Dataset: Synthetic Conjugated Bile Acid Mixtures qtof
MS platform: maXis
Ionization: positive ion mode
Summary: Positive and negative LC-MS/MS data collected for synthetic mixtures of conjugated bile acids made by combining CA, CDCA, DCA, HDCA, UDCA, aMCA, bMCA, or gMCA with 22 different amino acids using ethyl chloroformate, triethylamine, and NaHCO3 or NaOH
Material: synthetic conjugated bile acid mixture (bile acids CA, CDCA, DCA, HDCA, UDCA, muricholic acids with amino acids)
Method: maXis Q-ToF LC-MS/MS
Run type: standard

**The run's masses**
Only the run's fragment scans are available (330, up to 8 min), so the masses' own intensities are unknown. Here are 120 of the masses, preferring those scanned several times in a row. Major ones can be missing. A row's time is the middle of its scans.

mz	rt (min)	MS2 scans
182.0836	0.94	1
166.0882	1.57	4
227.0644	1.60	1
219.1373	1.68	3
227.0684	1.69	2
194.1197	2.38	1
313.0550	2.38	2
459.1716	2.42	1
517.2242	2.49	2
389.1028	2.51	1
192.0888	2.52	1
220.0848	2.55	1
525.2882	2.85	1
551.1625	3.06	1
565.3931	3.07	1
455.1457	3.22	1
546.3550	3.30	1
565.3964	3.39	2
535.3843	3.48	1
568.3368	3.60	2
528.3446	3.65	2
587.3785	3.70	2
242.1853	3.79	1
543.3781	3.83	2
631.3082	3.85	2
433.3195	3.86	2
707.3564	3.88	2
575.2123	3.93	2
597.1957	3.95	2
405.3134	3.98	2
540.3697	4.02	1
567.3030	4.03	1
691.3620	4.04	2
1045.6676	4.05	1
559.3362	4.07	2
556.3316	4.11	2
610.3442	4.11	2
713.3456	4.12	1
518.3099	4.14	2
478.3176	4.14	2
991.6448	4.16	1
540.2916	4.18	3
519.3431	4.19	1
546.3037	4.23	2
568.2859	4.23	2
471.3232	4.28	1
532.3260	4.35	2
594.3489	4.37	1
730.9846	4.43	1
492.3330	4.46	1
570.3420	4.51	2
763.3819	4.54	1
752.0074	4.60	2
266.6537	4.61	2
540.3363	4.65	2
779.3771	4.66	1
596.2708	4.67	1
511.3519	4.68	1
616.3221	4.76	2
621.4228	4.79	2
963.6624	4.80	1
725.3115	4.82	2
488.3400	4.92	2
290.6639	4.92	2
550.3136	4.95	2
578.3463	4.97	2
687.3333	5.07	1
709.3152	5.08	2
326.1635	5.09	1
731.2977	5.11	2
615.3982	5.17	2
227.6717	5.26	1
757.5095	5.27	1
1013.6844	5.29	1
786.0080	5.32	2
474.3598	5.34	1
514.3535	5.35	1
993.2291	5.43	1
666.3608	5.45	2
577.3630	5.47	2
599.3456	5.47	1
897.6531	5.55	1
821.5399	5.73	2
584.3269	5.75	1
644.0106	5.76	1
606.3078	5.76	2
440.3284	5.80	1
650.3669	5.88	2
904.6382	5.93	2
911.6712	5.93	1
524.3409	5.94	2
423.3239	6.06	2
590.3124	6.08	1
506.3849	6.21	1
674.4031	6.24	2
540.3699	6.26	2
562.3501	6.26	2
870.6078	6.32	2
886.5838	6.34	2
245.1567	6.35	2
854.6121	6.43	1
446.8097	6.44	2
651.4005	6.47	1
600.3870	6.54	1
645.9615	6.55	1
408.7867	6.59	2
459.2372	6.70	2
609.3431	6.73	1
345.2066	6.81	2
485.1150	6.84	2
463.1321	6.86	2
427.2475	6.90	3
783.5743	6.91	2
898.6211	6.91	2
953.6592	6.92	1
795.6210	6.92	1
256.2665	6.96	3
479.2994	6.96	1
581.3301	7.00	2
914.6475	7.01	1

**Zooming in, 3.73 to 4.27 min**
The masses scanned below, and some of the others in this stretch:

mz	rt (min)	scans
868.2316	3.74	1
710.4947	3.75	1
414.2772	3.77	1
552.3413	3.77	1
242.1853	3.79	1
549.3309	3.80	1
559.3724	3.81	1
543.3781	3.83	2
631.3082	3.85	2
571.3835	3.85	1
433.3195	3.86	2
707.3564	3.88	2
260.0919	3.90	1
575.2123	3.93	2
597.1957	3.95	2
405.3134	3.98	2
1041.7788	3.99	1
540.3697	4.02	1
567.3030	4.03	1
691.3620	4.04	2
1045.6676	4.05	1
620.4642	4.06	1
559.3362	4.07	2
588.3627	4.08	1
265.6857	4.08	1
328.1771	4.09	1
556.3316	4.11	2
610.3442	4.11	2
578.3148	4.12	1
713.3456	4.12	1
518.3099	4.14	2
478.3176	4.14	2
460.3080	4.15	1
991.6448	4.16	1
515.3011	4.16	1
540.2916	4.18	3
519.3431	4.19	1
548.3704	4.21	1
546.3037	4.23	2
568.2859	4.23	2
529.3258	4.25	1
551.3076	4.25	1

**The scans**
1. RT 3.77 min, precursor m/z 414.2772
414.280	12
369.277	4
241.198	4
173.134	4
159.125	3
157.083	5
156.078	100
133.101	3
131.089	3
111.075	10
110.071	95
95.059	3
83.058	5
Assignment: C24H36N3O3+; most likely C24H35N3O3 as [M+H]+. No structure assigned. (p = 0.78). Class: Carboxylic acids and derivatives.
Peaks:
  110.071 C5H8N3+
  156.078 C6H10N3O2+
  414.280 C24H36N3O3+ (precursor)

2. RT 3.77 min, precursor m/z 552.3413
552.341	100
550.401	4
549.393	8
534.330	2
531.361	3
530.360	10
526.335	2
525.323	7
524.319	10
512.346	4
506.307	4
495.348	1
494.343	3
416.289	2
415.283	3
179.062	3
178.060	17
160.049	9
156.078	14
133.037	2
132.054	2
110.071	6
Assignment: His-CDCA, CC(CCC(=O)NC(Cc1cnc[nH]1)C(=O)O)C1CCC2C3C(O)CC4CC(O)CCC4(C)C3CCC12C or a close isomer (C30H47N3O5, [M+Na]+). (p = 0.92). Class: Steroids and steroid derivatives.
Peaks:
  132.054 C5H7N3Na+
  133.037 C5H6N2NaO+
  160.049 C6H7N3NaO+
  178.060 C6H9N3NaO2+
  415.283 C24H40NaO4+
  416.289 C22H39N3NaO3+
  494.343 C30H44N3O3+
  534.330 C30H45N3NaO4+ (loss of H2O)
  552.341 C30H47N3NaO5+ (precursor)

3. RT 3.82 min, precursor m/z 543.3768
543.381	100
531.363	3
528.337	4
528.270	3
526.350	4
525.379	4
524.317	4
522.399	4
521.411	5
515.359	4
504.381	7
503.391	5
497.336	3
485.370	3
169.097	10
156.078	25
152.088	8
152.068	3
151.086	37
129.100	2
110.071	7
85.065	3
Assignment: C30H52N2NaO5+; most likely C30H52N2O5 as [M+Na]+. No structure assigned. (p = 0.76). Class: Steroids and steroid derivatives.
Peaks:
  85.065 C5H9O+
  151.086 C6H12N2NaO+
  152.068 C6H11NNaO2+
  497.336 C28H46N2NaO4+ (loss of C2H6O)
  515.359 C29H50NNaO5+•
  526.350 C30H49NNaO5+ (loss of NH3)
  543.381 C30H52N2NaO5+ (precursor)
Structure candidates for C30H52N2O5 [M+Na]+, most likely first:
  CC(CCC(=O)NCCCCC(N)C(=O)O)C1CCC2C3CCC4CC(O)CCC4(C)C3CC(O)C12C (0.16)
  Lys-DCA, CC(CCC(=O)NC(CCCCN)C(=O)O)C1CCC2C3CCC4CC(O)CCC4(C)C3CC(O)C12C (0.06)
  none of these (0.78)

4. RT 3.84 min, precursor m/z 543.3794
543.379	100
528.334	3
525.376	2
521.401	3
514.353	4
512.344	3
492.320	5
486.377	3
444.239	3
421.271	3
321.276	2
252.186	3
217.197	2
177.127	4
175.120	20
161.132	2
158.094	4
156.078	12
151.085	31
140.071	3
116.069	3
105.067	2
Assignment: Likely Lys-CDCA, CC(CCC(=O)NC(CCCCN)C(=O)O)C1CCC2C3C(O)CC4CC(O)CCC4(C)C3CCC12C or a close isomer (C30H52N2O5, [M+Na]+). This scan alone may not settle the call. (p = 0.71).
Peaks:
  140.071 C7H10NO2+
  151.085 C6H12N2NaO+
  158.094 C9H13NNa+
  175.120 C9H16N2Na+
  217.197 C16H25+
  514.353 C29H49NNaO5+ (loss of CH3N)
  543.379 C30H52N2NaO5+ (precursor)

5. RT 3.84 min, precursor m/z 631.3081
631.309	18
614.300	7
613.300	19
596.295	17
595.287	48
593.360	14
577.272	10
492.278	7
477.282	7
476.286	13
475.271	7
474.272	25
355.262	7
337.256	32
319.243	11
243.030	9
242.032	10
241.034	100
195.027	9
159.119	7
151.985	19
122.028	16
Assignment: C30H51N2O8S2+; most likely C30H50N2O8S2 as [M+H]+. No structure assigned. (p = 0.85). Class: Steroids and steroid derivatives. This scan alone may not settle the call.
Peaks:
  122.028 C3H8NO2S+
  241.034 C14H9O2S+
  242.032 C10H12NO2S2+
  337.256 C21H37OS+
  355.262 C19H35N2O4+
  476.286 C27H42NO4S+
  492.278 C27H42NO5S+
  595.287 C30H47N2O6S2+ (loss of 2 H2O)
  596.295 C30H48N2O6S2+•
  613.300 C30H49N2O7S2+ (loss of H2O)
  631.309 C30H51N2O8S2+ (precursor)
Structure candidates for C30H50N2O8S2 [M+H]+, most likely first:
  CC(CCC(=O)NC(CSSCC(N)C(=O)O)C(=O)O)C1CCC2C3C(O)CC4CC(O)CCC4(C)C3CC(O)C12C (in silico) (0.19)
  none of these (0.81)

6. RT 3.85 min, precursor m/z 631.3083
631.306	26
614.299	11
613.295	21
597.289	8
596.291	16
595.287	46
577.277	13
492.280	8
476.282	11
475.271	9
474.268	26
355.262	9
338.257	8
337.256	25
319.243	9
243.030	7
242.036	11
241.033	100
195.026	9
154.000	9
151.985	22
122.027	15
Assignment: C30H51N2O8S2+; most likely C30H50N2O8S2 as [M+H]+. No structure assigned. (p = 0.86). Class: Steroids and steroid derivatives. This scan alone may not settle the call.
Peaks:
  122.027 C3H8NO2S+
  151.985 C3H6NO2S2+
  154.000 C3H8NO2S2+
  355.262 C19H35N2O4+
  474.268 C27H40NO4S+
  492.280 C27H42NO5S+
  595.287 C30H47N2O6S2+ (loss of 2 H2O)
  631.306 C30H51N2O8S2+ (precursor)
Structure candidates for C30H50N2O8S2 [M+H]+, most likely first:
  CC(CCC(=O)NC(CSSCC(N)C(=O)O)C(=O)O)C1CCC2C3C(O)CC4CC(O)CCC4(C)C3CC(O)C12C (in silico) (0.19)
  none of these (0.81)

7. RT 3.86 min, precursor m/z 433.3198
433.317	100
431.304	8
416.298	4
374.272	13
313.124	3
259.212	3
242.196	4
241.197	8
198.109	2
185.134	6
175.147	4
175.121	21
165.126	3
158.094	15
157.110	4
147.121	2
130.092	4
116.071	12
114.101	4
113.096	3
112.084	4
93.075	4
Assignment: C24H41N4O3+; most likely C24H40N4O3 as [M+H]+. No structure assigned. (p = 0.90). Class: Carboxylic acids and derivatives. This scan alone may not settle the call.
Peaks:
  113.096 C7H13O+
  116.071 C5H10NO2+
  157.110 C6H13N4O+
  158.094 C6H12N3O2+
  165.126 C9H15N3+•
  241.197 C18H25+
  374.272 C23H36NO3+ (loss of CH5N3)
  433.317 C24H41N4O3+ (precursor)

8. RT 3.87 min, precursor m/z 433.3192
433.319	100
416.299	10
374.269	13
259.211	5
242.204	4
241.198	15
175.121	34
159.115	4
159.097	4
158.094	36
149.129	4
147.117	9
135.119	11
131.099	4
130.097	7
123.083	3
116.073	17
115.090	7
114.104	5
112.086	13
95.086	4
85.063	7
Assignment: C24H41N4O3+; most likely C24H40N4O3 as [M+H]+. No structure assigned. (p = 0.90). Class: Carboxylic acids and derivatives.
Peaks:
  95.086 C7H11+
  112.086 C5H10N3+
  114.104 C5H12N3+
  130.097 C5H12N3O+
  147.117 C11H15+
  149.129 C6H17N2O2+
  175.121 C6H15N4O2+
  242.204 C18H26+•
  433.319 C24H41N4O3+ (precursor)

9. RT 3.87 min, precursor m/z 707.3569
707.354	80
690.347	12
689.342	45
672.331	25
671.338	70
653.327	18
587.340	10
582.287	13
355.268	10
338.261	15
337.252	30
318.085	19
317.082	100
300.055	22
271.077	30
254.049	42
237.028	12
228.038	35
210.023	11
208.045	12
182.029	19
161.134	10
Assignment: Neutral losses: 2 H2O to 671.338, 3 H2O to 653.327.

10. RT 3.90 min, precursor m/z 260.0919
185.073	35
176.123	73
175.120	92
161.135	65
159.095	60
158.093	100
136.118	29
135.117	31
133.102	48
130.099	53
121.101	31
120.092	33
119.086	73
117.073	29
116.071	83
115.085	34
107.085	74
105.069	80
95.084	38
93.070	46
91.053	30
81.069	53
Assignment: Low-mass fragments fit 158.093 C6H12N3O2+, 133.102 C10H13+, 119.086 C9H11+, 107.085 C8H11+, 93.070 C7H9+.

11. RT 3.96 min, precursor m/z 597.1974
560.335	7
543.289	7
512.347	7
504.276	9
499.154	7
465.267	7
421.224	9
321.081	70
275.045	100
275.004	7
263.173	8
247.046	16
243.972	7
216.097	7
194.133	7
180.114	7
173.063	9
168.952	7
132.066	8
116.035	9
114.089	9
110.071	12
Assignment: Low-mass fragments fit 132.066 C5H10NO3+, 116.035 C4H6NO3+.

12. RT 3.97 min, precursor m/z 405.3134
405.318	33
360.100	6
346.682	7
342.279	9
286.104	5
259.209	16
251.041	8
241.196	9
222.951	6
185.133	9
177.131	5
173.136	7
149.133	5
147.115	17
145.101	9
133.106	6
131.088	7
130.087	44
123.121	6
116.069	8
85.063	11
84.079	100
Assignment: Tentative composition C24H41N2O3+.

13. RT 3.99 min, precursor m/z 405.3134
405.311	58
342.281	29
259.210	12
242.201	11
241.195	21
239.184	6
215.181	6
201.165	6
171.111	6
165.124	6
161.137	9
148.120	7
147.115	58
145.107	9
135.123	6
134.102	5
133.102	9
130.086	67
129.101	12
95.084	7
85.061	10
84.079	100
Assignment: C24H41N2O3+; most likely C24H40N2O3 as [M+H]+. No structure assigned.

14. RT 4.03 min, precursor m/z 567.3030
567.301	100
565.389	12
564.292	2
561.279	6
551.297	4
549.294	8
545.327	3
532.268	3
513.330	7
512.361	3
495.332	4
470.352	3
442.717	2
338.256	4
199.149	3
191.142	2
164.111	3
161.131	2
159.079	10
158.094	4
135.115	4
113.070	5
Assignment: Neutral losses: H2O to 549.294, H2O + NH3 to 532.268.

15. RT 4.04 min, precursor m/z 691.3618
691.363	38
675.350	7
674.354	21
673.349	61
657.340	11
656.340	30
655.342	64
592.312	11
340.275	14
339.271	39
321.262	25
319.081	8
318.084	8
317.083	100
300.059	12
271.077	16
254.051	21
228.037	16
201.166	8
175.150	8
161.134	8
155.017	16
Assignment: Neutral losses: 2 H2O to 655.342. Low-mass fragments fit 161.134 C12H17+.

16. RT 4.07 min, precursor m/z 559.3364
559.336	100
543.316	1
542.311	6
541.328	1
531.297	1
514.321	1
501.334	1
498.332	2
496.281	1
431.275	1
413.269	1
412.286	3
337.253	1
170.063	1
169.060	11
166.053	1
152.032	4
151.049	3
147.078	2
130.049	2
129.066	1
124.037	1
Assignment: C29H48N2NaO7+; most likely C29H48N2O7 as [M+Na]+. No structure assigned. (p = 0.87). Class: Steroids and steroid derivatives.
Peaks:
  124.037 C4H7NNaO2+
  129.066 C5H9N2O2+
  151.049 C5H8N2NaO2+
  152.032 C5H7NNaO3+
  541.328 C29H46N2NaO6+ (loss of H2O)
  542.311 C29H45NNaO7+ (loss of NH3)
  559.336 C29H48N2NaO7+ (precursor)

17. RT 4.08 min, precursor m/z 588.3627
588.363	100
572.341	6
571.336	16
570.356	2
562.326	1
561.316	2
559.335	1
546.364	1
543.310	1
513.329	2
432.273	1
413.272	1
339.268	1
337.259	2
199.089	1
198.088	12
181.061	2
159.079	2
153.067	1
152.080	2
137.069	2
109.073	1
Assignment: C30H51N3NaO7+; most likely C30H51N3O7 as [M+Na]+. No structure assigned. (p = 0.93). Class: Steroids and steroid derivatives.
Peaks:
  137.069 C5H10N2NaO+
  152.080 C5H11N3NaO+
  153.067 C7H9N2O2+
  159.079 C9H12NaO+
  181.061 C8H9N2O3+
  198.088 C8H12N3O3+
  413.272 C26H37O4+
  559.335 C29H48N2NaO7+ (loss of CH3N)
  570.356 C30H49N3NaO6+ (loss of H2O)
  571.336 C30H48N2NaO7+ (loss of NH3)
  588.363 C30H51N3NaO7+ (precursor)

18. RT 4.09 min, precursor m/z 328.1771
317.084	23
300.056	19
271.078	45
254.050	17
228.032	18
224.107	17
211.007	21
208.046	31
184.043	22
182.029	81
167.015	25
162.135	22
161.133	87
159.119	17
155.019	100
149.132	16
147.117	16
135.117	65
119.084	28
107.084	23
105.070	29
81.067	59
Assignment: Low-mass fragments fit 161.133 C12H17+, 147.117 C11H15+, 135.117 C10H15+, 105.070 C8H9+.

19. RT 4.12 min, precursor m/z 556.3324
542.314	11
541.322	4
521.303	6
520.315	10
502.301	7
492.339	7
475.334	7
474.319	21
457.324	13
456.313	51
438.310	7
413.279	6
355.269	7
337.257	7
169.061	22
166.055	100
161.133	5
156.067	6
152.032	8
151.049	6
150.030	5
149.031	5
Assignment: The ion is C29H50NO7S+. This scan alone may not settle the call.

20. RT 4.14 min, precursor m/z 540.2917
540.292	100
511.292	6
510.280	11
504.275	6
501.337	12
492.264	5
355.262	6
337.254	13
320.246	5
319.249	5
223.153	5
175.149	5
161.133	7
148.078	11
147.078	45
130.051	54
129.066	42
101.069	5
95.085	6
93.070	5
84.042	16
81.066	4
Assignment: Tentative composition C26H42N3O9+. (p = 0.54). Class: Carboxylic acids and derivatives.
Peaks:
  93.070 C7H9+
  129.066 C5H9N2O2+
  130.051 C5H8NO3+
  147.078 C5H11N2O3+
  161.133 C12H17+
  175.149 C13H19+
  319.249 C17H35O5+
  320.246 C16H34NO5+
  337.254 C24H33O+
  355.262 C19H35N2O4+
  504.275 C26H38N3O7+ (loss of 2 H2O)
  511.292 C25H41N3O8+•
  540.292 C26H42N3O9+ (precursor)

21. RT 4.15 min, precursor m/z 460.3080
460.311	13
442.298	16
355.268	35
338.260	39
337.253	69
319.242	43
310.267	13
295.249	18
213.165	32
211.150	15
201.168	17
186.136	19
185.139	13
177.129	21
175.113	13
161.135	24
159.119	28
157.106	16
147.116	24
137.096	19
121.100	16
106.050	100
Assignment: The ion is C27H42NO5+. (p = 0.94). Class: Steroids and steroid derivatives.
Peaks:
  106.050 C3H8NO3+
  137.096 C9H13O+
  175.113 C12H15O+
  177.129 C12H17O+
  211.150 C16H19+
  213.165 C16H21+
  310.267 C23H34+•
  319.242 C24H31+
  337.253 C24H33O+
  442.298 C27H40NO4+ (loss of H2O)
  460.311 C27H42NO5+ (precursor)

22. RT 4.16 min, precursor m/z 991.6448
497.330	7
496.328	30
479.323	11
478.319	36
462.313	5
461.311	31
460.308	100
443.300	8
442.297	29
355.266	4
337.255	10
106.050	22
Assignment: The ion is C54H91N2O14+. (p = 0.95). Class: Steroids and steroid derivatives.
Peaks:
  106.050 C3H8NO3+
  337.255 C24H33O+
  442.297 C27H40NO4+
  460.308 C27H42NO5+
  478.319 C27H44NO6+
  496.328 C27H46NO7+

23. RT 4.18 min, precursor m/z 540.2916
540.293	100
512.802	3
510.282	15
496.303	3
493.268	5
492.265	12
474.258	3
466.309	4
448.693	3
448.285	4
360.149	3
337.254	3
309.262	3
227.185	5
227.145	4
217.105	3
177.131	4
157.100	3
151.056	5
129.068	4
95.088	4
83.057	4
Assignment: Neutral losses: CH2O to 510.282, CO2 to 496.303.

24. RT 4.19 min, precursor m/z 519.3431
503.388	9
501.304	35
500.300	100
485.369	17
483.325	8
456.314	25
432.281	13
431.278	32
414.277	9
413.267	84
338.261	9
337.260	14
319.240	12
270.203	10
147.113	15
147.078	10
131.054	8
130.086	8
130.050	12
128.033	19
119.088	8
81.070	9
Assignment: Tentative composition C29H47N2O6+.

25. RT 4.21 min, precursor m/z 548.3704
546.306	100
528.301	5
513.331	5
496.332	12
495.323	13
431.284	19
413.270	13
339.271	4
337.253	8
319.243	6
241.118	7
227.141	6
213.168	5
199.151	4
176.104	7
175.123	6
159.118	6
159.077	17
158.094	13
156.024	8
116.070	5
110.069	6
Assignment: Low-mass fragments fit 159.118 C12H15+, 159.077 C6H11N2O3+.

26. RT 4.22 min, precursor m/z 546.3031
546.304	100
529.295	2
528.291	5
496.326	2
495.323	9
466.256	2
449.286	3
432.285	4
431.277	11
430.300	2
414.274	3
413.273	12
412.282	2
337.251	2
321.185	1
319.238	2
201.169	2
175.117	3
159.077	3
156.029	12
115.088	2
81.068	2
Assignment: Tentatively Asp-CA, CC(CCC(=O)NC(CC(=O)O)C(=O)O)C1CCC2C3C(O)CC4CC(O)CCC4(C)C3CC(O)C12C or a related isomer (C28H45NO8, [M+Na]+). (p = 0.59). Class: Steroids and steroid derivatives.
Peaks:
  156.029 C6H6NO4+
  321.185 C20H26NaO2+
  337.251 C22H34NaO+
  412.282 C24H39NNaO3+
  431.277 C24H40NaO5+
  432.285 C24H41NaO5+•
  495.323 C27H45NO7+•
  546.304 C28H45NNaO8+ (precursor)

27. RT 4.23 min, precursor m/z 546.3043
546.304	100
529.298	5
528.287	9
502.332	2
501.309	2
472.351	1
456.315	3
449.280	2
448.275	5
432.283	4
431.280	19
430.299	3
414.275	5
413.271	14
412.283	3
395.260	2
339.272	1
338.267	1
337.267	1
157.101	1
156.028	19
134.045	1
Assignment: Likely Asp-CA, CC(CCC(=O)NC(CC(=O)O)C(=O)O)C1CCC2C3C(O)CC4CC(O)CCC4(C)C3CC(O)C12C or a close isomer (C28H45NO8, [M+Na]+). (p = 0.90). Class: Steroids and steroid derivatives.
Peaks:
  134.045 C4H8NO4+
  156.028 C4H7NNaO4+
  157.101 C12H13+
  338.267 C18H37NNaO3+
  395.260 C26H35O3+
  412.283 C24H39NNaO3+
  413.271 C26H37O4+
  430.299 C26H40NO4+
  546.304 C28H45NNaO8+ (precursor)

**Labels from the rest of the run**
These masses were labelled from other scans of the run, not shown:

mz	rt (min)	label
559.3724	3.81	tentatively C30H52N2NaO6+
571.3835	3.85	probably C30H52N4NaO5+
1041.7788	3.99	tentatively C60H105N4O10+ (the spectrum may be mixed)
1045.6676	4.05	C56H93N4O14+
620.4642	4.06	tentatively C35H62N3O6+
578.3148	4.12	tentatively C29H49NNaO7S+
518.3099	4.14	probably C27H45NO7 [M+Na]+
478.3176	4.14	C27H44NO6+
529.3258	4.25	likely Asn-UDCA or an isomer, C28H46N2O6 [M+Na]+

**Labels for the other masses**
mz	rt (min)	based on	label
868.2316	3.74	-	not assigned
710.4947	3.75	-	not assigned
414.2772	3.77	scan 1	probably C24H35N3O3 [M+H]+
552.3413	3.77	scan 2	His-CDCA or an isomer, C30H47N3O5 [M+Na]+
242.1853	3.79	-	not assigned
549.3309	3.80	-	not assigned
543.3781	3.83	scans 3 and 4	likely Lys-CDCA or an isomer, C30H52N2O5 [M+Na]+
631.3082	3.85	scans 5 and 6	probably C30H50N2O8S2 [M+H]+
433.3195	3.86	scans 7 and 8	probably C24H40N4O3 [M+H]+
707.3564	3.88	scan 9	not assigned
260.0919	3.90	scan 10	not assigned
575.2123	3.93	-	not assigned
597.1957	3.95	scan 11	not assigned
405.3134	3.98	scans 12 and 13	probably C24H40N2O3 [M+H]+
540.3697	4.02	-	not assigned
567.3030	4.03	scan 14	not assigned
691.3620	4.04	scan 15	not assigned
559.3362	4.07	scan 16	probably C29H48N2O7 [M+Na]+
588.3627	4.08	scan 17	probably C30H51N3O7 [M+Na]+
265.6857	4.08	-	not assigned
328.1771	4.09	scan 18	not assigned
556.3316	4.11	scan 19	probably C29H50NO7S+
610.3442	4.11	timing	probably [M+2Na-H]+ of the molecule that gives 588.3627 (C30H51N3O7)
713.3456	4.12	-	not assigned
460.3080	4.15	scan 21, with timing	probably [M+H-2H2O]+ of the molecule that gives 518.3099 (C27H45NO7)
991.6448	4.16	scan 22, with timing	probably [2M+H]+ of the molecule that gives 518.3099 (C27H45NO7)
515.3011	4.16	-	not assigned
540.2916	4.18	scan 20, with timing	tentatively C26H42N3O9+, though it may just be [M+2Na-H]+ of the molecule that gives 518.3099 (C27H45NO7)
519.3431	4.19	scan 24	tentatively C29H47N2O6+
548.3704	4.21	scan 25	not assigned
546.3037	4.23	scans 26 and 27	likely Asp-CA or an isomer, C28H45NO8 [M+Na]+
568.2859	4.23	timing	probably [M+2Na-H]+ of the molecule that gives 546.3037 (likely Asp-CA or an isomer)
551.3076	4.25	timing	probably [M+2Na-H]+ of the molecule that gives 529.3258 (likely Asn-UDCA or an isomer)

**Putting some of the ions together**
- At 4.08 min, 2 masses probably come from one molecule, C30H51N3O7: 588.3627 [M+Na]+ and 610.3442 [M+2Na-H]+.
- At 4.14 min, 3 masses probably come from one molecule, C27H45NO7: 518.3099 [M+Na]+, 460.3080 [M+H-2H2O]+ and 991.6448 [2M+H]+.
- At 4.23 min, 2 masses probably come from one molecule, likely Asp-CA or an isomer (C28H45NO8): 546.3037 [M+Na]+ and 568.2859 [M+2Na-H]+.
- At 4.25 min, 2 masses probably come from one molecule, likely Asn-UDCA or an isomer (C28H46N2O6): 529.3258 [M+Na]+ and 551.3076 [M+2Na-H]+.